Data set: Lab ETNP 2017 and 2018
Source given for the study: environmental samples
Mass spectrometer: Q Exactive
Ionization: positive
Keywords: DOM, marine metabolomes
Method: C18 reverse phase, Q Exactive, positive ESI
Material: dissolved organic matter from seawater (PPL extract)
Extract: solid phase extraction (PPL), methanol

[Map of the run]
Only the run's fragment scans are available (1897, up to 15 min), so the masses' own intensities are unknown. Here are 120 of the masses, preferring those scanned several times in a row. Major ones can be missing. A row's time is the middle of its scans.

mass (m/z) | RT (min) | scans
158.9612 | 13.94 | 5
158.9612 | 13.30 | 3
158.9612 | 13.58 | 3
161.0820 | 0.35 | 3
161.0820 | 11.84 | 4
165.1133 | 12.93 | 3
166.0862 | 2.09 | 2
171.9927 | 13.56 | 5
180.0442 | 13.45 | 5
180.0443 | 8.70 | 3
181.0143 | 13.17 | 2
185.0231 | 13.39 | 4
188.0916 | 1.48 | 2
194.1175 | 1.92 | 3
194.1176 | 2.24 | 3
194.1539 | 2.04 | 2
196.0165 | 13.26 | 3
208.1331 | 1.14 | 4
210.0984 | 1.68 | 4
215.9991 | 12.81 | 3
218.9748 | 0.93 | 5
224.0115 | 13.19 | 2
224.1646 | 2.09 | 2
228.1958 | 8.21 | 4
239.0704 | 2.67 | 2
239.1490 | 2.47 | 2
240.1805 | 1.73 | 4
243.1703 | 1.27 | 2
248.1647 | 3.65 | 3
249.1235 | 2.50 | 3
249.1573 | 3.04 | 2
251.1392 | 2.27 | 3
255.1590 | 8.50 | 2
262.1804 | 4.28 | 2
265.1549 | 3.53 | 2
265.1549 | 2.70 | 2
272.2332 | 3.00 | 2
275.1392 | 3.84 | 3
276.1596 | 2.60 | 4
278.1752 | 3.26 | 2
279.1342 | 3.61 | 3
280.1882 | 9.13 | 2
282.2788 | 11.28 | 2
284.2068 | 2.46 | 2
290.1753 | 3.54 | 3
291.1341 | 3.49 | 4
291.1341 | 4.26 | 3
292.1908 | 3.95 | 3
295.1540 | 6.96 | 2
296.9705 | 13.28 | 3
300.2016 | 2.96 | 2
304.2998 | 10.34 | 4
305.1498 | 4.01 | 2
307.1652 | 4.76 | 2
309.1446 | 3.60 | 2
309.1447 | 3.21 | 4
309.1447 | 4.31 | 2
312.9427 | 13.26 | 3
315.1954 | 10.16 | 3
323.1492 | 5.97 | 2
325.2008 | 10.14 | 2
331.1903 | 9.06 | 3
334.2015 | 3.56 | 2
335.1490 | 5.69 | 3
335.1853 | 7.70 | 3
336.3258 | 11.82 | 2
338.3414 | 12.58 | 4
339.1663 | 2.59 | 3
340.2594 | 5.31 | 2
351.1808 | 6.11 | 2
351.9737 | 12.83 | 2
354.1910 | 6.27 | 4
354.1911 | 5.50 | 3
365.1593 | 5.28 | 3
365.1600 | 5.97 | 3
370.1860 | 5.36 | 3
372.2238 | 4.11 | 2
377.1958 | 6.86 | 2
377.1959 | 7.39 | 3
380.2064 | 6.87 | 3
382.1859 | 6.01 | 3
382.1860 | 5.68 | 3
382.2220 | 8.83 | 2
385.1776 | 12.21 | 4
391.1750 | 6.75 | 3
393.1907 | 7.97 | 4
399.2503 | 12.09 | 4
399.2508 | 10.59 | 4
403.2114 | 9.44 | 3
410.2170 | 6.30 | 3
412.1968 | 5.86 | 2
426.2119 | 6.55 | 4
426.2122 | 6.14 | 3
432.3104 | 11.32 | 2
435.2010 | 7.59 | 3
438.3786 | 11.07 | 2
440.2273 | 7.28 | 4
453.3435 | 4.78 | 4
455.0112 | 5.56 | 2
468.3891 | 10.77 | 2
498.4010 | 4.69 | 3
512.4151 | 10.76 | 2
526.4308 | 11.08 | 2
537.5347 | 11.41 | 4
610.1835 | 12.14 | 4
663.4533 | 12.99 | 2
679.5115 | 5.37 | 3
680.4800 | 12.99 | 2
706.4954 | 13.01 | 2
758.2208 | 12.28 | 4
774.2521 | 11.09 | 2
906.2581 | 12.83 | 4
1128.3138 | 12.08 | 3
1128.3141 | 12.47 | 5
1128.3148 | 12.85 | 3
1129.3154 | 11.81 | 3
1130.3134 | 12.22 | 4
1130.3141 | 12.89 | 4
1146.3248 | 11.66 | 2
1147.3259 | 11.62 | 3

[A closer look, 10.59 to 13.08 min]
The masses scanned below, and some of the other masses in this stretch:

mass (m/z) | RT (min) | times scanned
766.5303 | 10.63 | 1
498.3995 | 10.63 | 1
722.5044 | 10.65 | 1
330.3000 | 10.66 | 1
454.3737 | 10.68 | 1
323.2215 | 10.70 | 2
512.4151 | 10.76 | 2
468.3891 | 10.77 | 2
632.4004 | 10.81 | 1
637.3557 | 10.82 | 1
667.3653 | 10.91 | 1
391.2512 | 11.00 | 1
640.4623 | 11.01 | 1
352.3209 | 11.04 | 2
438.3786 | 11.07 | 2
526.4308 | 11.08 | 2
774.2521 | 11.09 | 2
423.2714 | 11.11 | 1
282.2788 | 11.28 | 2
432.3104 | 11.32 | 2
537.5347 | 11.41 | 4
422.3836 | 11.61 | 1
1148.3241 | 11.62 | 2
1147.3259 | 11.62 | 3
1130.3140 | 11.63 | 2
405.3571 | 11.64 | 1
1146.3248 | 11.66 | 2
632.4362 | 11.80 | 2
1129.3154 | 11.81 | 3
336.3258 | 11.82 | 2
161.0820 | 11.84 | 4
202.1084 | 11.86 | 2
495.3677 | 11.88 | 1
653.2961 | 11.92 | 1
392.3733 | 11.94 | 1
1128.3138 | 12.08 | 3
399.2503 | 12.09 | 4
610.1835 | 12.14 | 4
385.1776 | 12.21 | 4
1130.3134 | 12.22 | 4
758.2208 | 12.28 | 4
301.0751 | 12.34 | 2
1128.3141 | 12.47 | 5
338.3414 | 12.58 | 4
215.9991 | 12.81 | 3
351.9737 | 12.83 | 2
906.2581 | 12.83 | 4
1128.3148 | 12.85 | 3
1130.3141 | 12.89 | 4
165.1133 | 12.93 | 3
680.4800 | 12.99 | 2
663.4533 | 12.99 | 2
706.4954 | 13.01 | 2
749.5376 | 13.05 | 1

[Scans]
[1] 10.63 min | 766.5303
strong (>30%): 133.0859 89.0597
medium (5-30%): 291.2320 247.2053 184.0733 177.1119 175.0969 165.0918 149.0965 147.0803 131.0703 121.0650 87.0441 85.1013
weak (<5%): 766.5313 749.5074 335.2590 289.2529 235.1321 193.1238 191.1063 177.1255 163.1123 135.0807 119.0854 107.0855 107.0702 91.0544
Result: Assigned product ions: 291.2320 C19H31O2+, 133.0859 C6H13O3+, 89.0597 C4H9O2+. Tentatively CCCCCCCCCc1ccc(OCCOCCOCCOCCOCCOCCOCCOCCOCCOCCOCCOCCO)cc1 or a related isomer (C39H72O13, [M+NH4]+).
Ranked candidates for C39H72O13 [M+NH4]+: CCCCCCCCCc1ccc(OCCOCCOCCOCCOCCOCCOCCOCCOCCOCCOCCOCCO)cc1: 0.33; CCCCCCC(C)(C)c1ccc(OCCOCCOCCOCCOCCOCCOCCOCCOCCOCCOCCOCCO)cc1: 0.04; none of these: 0.63

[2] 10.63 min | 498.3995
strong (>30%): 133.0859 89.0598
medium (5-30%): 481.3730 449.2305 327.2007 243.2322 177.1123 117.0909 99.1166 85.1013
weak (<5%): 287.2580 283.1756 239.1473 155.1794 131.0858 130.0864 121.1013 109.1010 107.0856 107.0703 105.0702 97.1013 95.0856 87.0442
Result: Tentatively CCCCCCCCCCCOCCOCCOCCOCCOCCOCCOCCO or a related isomer (C25H52O8, [M+NH4]+). Class: Organooxygen compounds.

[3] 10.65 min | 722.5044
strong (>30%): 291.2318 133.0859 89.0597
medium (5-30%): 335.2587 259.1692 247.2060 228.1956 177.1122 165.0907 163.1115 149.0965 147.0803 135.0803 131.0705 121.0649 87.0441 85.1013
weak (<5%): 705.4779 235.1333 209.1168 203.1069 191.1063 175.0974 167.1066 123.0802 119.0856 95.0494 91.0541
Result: Tentatively CCCCCCCCCc1ccc(OCCOCCOCCOCCOCCOCCOCCOCCOCCOCCOCCO)cc1 or a related isomer (C37H68O12, [M+NH4]+). Class: Phenol ethers.
Ranked candidates for C37H68O12 [M+NH4]+: CCCCCCCCCc1ccc(OCCOCCOCCOCCOCCOCCOCCOCCOCCOCCOCCO)cc1: 0.34; CCCCCCC(C)(C)c1ccc(OCCOCCOCCOCCOCCOCCOCCOCCOCCOCCOCCO)cc1: 0.09; CCC(C)CCC(CC)c1ccc(OCCOCCOCCOCCOCCOCCOCCOCCOCCOCCOCCO)cc1: 0.04; none of these: 0.53

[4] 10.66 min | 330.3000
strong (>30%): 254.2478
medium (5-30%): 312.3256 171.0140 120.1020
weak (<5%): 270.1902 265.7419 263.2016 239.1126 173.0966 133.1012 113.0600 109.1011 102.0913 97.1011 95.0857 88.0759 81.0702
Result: C19H40NO3+; most likely C19H39NO3 as [M+H]+. No structure assigned. Class: Fatty Acyls.
Ranked candidates for C19H39NO3 [M+H]+: CCCCCCCCCCCCCC(=O)NCCOCCOC (in silico): 0.11; none of these: 0.89

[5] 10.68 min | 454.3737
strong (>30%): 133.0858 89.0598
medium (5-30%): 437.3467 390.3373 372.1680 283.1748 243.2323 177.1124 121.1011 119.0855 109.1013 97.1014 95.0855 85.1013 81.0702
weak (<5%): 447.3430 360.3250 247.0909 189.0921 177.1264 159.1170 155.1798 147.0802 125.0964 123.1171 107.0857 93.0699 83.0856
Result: Tentatively CCCCCCCCCCCOCCOCCOCCOCCOCCOCCO or a related isomer (C23H48O7, [M+NH4]+). Class: Organooxygen compounds.

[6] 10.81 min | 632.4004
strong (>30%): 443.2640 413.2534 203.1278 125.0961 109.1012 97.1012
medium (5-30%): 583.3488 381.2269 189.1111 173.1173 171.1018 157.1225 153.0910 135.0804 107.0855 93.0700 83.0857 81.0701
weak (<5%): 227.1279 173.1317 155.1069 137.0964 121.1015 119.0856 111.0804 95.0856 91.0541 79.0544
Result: C32H58NO11+; most likely C32H54O11 as [M+NH4]+. No structure assigned.

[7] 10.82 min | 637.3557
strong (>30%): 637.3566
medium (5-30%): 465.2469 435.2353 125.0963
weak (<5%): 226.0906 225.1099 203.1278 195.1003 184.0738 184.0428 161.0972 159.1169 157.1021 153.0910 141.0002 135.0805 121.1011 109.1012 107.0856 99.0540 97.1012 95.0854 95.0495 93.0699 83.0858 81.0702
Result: Appears at about the same time as scan 6, and together they fit one molecule, C32H54O11, as [M+NH4]+ there and [M+Na]+ here. So this ion is probably C32H54NaO11+.

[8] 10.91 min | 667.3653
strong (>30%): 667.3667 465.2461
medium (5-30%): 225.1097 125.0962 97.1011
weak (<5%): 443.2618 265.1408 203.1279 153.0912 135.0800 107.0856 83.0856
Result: C33H56NaO12+; most likely C33H56O12 as [M+Na]+. No structure assigned.
Ranked candidates for C33H56O12 [M+Na]+: COC(=O)CCCCCCCC(=O)OCC(COC(=O)CCCCCCCC(=O)OC)OC(=O)CCCCCCCC(=O)OC (in silico): 0.20; none of these: 0.80

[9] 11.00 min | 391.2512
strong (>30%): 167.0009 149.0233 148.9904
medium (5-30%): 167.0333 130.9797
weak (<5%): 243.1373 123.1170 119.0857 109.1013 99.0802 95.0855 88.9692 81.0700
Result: C20H39O5S+; most likely C20H38O5S as [M+H]+. No structure assigned. Class: Carboxylic acids and derivatives. This scan alone may not settle the call.

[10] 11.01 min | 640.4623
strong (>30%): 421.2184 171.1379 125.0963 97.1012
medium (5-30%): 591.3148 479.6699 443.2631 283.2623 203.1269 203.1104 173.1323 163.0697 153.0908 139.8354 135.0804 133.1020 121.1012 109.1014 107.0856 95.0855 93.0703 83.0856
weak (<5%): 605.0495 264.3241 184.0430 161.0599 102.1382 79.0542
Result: By mass alone: 171.1379 C10H19O2+, 135.0804 C9H11O+, 125.0963 C8H13O+, 107.0856 C8H11+, 97.1012 C7H13+.

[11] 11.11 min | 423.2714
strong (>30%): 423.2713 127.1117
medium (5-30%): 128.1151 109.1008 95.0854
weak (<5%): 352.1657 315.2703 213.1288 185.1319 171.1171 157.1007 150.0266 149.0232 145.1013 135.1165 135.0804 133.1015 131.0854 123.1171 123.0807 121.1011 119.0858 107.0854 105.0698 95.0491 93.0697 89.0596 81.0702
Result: C22H40NaO6+; most likely C22H40O6 as [M+Na]+. No structure assigned. Class: Fatty Acyls. This ion alone may not settle the call.

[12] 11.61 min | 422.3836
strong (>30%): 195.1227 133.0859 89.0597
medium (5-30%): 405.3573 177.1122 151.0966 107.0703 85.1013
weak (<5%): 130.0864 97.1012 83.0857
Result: Fragment formulas: 405.3573 C23H49O5+, 195.1227 C8H19O5+, 85.1013 C6H13+. Tentatively 2-[2-[2-(2-pentadecoxyethoxy)ethoxy]ethoxy]ethanol, CCCCCCCCCCCCCCCOCCOCCOCCOCCO or a related isomer (C23H48O5, [M+NH4]+). Class: Organooxygen compounds.

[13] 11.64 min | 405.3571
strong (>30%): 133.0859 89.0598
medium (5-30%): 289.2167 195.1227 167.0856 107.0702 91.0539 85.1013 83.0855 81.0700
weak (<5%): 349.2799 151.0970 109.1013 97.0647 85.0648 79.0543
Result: Comes out with scan 12, and the two masses fit one molecule, C23H48O5, as [M+NH4]+ there and [M+H]+ here. The ion is then C23H49O5+.

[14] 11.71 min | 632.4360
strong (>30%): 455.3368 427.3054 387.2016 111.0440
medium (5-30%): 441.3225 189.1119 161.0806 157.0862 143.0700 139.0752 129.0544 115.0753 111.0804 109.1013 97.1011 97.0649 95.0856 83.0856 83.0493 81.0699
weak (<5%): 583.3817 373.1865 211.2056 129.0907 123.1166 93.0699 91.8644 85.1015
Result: C33H62NO10+; most likely C33H58O10 as [M+NH4]+. No structure assigned. Class: Glycerolipids.

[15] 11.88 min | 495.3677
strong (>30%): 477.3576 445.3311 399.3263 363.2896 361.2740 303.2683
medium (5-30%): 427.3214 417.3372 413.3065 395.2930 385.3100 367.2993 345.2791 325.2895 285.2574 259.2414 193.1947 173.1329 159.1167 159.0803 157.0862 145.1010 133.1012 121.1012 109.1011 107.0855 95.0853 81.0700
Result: Ion formula C29H51O6+; adduct and structure open.

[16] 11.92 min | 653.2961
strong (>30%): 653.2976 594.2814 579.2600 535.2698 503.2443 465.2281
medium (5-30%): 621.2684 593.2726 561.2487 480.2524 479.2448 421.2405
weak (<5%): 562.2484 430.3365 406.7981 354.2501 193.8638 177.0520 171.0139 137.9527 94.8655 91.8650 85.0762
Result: Assigned product ions: 579.2600 C34H35N4O5+, 561.2487 C34H33N4O4+, 480.2524 C32H34NO3+. C37H41N4O7+; most likely C37H40N4O7 as [M+H]+. No structure assigned. Class: Tetrapyrroles and derivatives.
Ranked candidates for C37H40N4O7 [M+H]+: C=Cc1c(C)c2cc3nc(c4c5nc(cc6[nH]c(cc1[nH]2)c(C)c6CC)C(C)=C5C(=O)OC4(OC)C(=O)OC)C(CCC(=O)OC)C3C: 0.30; C=Cc1c2[nH]c(c1C)C=C1N=C(C(=C(O)C(=O)OC)C3=NC(=CC4=NC(=C2)C(C)=C4CC)C(C)=C3C(=O)OC)C(CCC(=O)OC)C1C: 0.24; CCC1=C(C=O)c2cc3[nH]c(cc4nc(c5c6[nH]c(cc1n2)c(C)c6C(=O)C5(OC)C(=O)OC)C(CCC(=O)OC)C4C)c(C)c3CC (in silico): 0.03; none of these: 0.43

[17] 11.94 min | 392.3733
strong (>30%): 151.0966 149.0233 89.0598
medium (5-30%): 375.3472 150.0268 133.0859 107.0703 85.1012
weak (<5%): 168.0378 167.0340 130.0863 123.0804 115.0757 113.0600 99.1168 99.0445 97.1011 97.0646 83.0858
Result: C22H50NO4+; most likely C22H46O4 as [M+NH4]+. No structure assigned.
Ranked candidates for C22H46O4 [M+NH4]+: 2-[2-(2-hexadecoxyethoxy)ethoxy]ethanol, CCCCCCCCCCCCCCCCOCCOCCOCCO: 0.52; 2-[2-[2-(2-hexyldecoxy)ethoxy]ethoxy]ethanol, CCCCCCCCC(CCCCCC)COCCOCCOCCO: 0.04; CC(C)CCCCCCCCCCCCCOCCOCCOCCO (in silico): 0.03; none of these: 0.41

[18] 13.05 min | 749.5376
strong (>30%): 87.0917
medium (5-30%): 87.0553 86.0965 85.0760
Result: Tentative formulas, best first: C53H69N2O+ 0.19. By mass alone: 87.0917 C4H11N2+, 87.0553 C3H7N2O+, 86.0965 C5H12N+, 85.0760 C4H9N2+. Often a marker: 86.0965 (leucine or isoleucine immonium); isomers are possible.

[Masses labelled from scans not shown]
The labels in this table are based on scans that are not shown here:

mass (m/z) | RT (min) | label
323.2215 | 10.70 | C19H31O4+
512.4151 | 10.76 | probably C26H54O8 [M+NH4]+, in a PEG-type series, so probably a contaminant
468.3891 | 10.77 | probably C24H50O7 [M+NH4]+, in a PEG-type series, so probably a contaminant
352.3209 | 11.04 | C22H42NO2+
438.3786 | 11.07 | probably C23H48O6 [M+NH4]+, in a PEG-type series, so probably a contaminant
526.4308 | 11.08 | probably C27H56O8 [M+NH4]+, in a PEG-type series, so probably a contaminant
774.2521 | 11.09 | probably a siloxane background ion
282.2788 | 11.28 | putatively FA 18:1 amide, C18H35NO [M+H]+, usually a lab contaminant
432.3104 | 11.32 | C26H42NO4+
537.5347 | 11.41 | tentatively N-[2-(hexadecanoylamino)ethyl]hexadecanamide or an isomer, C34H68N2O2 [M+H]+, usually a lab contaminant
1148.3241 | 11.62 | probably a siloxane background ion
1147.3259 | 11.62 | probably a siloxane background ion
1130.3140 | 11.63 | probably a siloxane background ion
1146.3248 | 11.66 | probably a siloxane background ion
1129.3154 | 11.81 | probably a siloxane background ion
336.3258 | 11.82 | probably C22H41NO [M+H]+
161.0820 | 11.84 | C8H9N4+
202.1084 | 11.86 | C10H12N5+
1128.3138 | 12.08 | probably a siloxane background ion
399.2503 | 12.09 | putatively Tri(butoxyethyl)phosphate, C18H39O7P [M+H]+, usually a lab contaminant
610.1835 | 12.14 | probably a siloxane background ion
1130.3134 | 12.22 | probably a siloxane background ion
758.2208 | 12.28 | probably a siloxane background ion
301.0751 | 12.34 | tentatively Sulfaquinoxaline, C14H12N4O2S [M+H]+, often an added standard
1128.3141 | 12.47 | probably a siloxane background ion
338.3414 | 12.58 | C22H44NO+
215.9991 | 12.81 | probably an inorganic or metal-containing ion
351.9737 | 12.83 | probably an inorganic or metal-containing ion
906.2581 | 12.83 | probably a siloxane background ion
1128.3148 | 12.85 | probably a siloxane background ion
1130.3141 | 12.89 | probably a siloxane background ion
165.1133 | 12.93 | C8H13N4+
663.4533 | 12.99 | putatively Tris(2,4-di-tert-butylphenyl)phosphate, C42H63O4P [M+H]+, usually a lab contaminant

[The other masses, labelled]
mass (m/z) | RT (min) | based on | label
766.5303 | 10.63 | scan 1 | tentatively CCCCCCCCCc1ccc(OCCOCCOCCOCCOCCOCCOCCOCCOCCOCCOCCOCCO)cc1 or an isomer, C39H72O13 [M+NH4]+, usually a lab contaminant
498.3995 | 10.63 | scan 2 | tentatively CCCCCCCCCCCOCCOCCOCCOCCOCCOCCOCCO or an isomer, C25H52O8 [M+NH4]+, usually a lab contaminant
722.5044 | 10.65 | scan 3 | tentatively CCCCCCCCCc1ccc(OCCOCCOCCOCCOCCOCCOCCOCCOCCOCCOCCO)cc1 or an isomer, C37H68O12 [M+NH4]+, usually a lab contaminant
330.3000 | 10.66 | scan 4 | probably C19H39NO3 [M+H]+
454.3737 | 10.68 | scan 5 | tentatively CCCCCCCCCCCOCCOCCOCCOCCOCCOCCO or an isomer, C23H48O7 [M+NH4]+, usually a lab contaminant
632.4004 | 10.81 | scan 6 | probably C32H54O11 [M+NH4]+
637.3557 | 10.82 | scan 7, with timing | probably [M+Na]+ of the molecule that gives 632.4004 (C32H54O11)
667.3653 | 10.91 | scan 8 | probably C33H56O12 [M+Na]+
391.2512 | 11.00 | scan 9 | probably C20H38O5S [M+H]+
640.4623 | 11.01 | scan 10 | unlabelled
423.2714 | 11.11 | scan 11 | probably C22H40O6 [M+Na]+
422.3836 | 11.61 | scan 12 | tentatively 2-[2-[2-(2-pentadecoxyethoxy)ethoxy]ethoxy]ethanol or an isomer, C23H48O5 [M+NH4]+, usually a lab contaminant
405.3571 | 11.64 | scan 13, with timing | probably [M+H]+ of the molecule that gives 422.3836 (C23H48O5), usually a lab contaminant
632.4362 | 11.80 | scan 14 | probably C33H58O10 [M+NH4]+
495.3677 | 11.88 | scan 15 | C29H51O6+
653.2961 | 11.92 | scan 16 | probably C37H40N4O7 [M+H]+
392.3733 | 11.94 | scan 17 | probably C22H46O4 [M+NH4]+, in a PEG-type series, so probably a contaminant
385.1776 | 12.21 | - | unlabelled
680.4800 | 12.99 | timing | probably [M+NH4]+ of the molecule that gives 663.4533 (putatively Tris(2,4-di-tert-butylphenyl)phosphate), usually a lab contaminant
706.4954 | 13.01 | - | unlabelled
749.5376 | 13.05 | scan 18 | unlabelled

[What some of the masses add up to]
- At 10.81 min, 2 masses probably come from one molecule, C32H54O11: 632.4004 [M+NH4]+ and 637.3557 [M+Na]+.
- At 11.61 min, 2 masses probably come from one molecule, tentatively 2-[2-[2-(2-pentadecoxyethoxy)ethoxy]ethoxy]ethanol or an isomer (C23H48O5), usually a lab contaminant: 422.3836 [M+NH4]+ and 405.3571 [M+H]+.
- At 12.99 min, 2 masses probably come from one molecule, putatively Tris(2,4-di-tert-butylphenyl)phosphate (C42H63O4P), usually a lab contaminant: 663.4533 [M+H]+ and 680.4800 [M+NH4]+.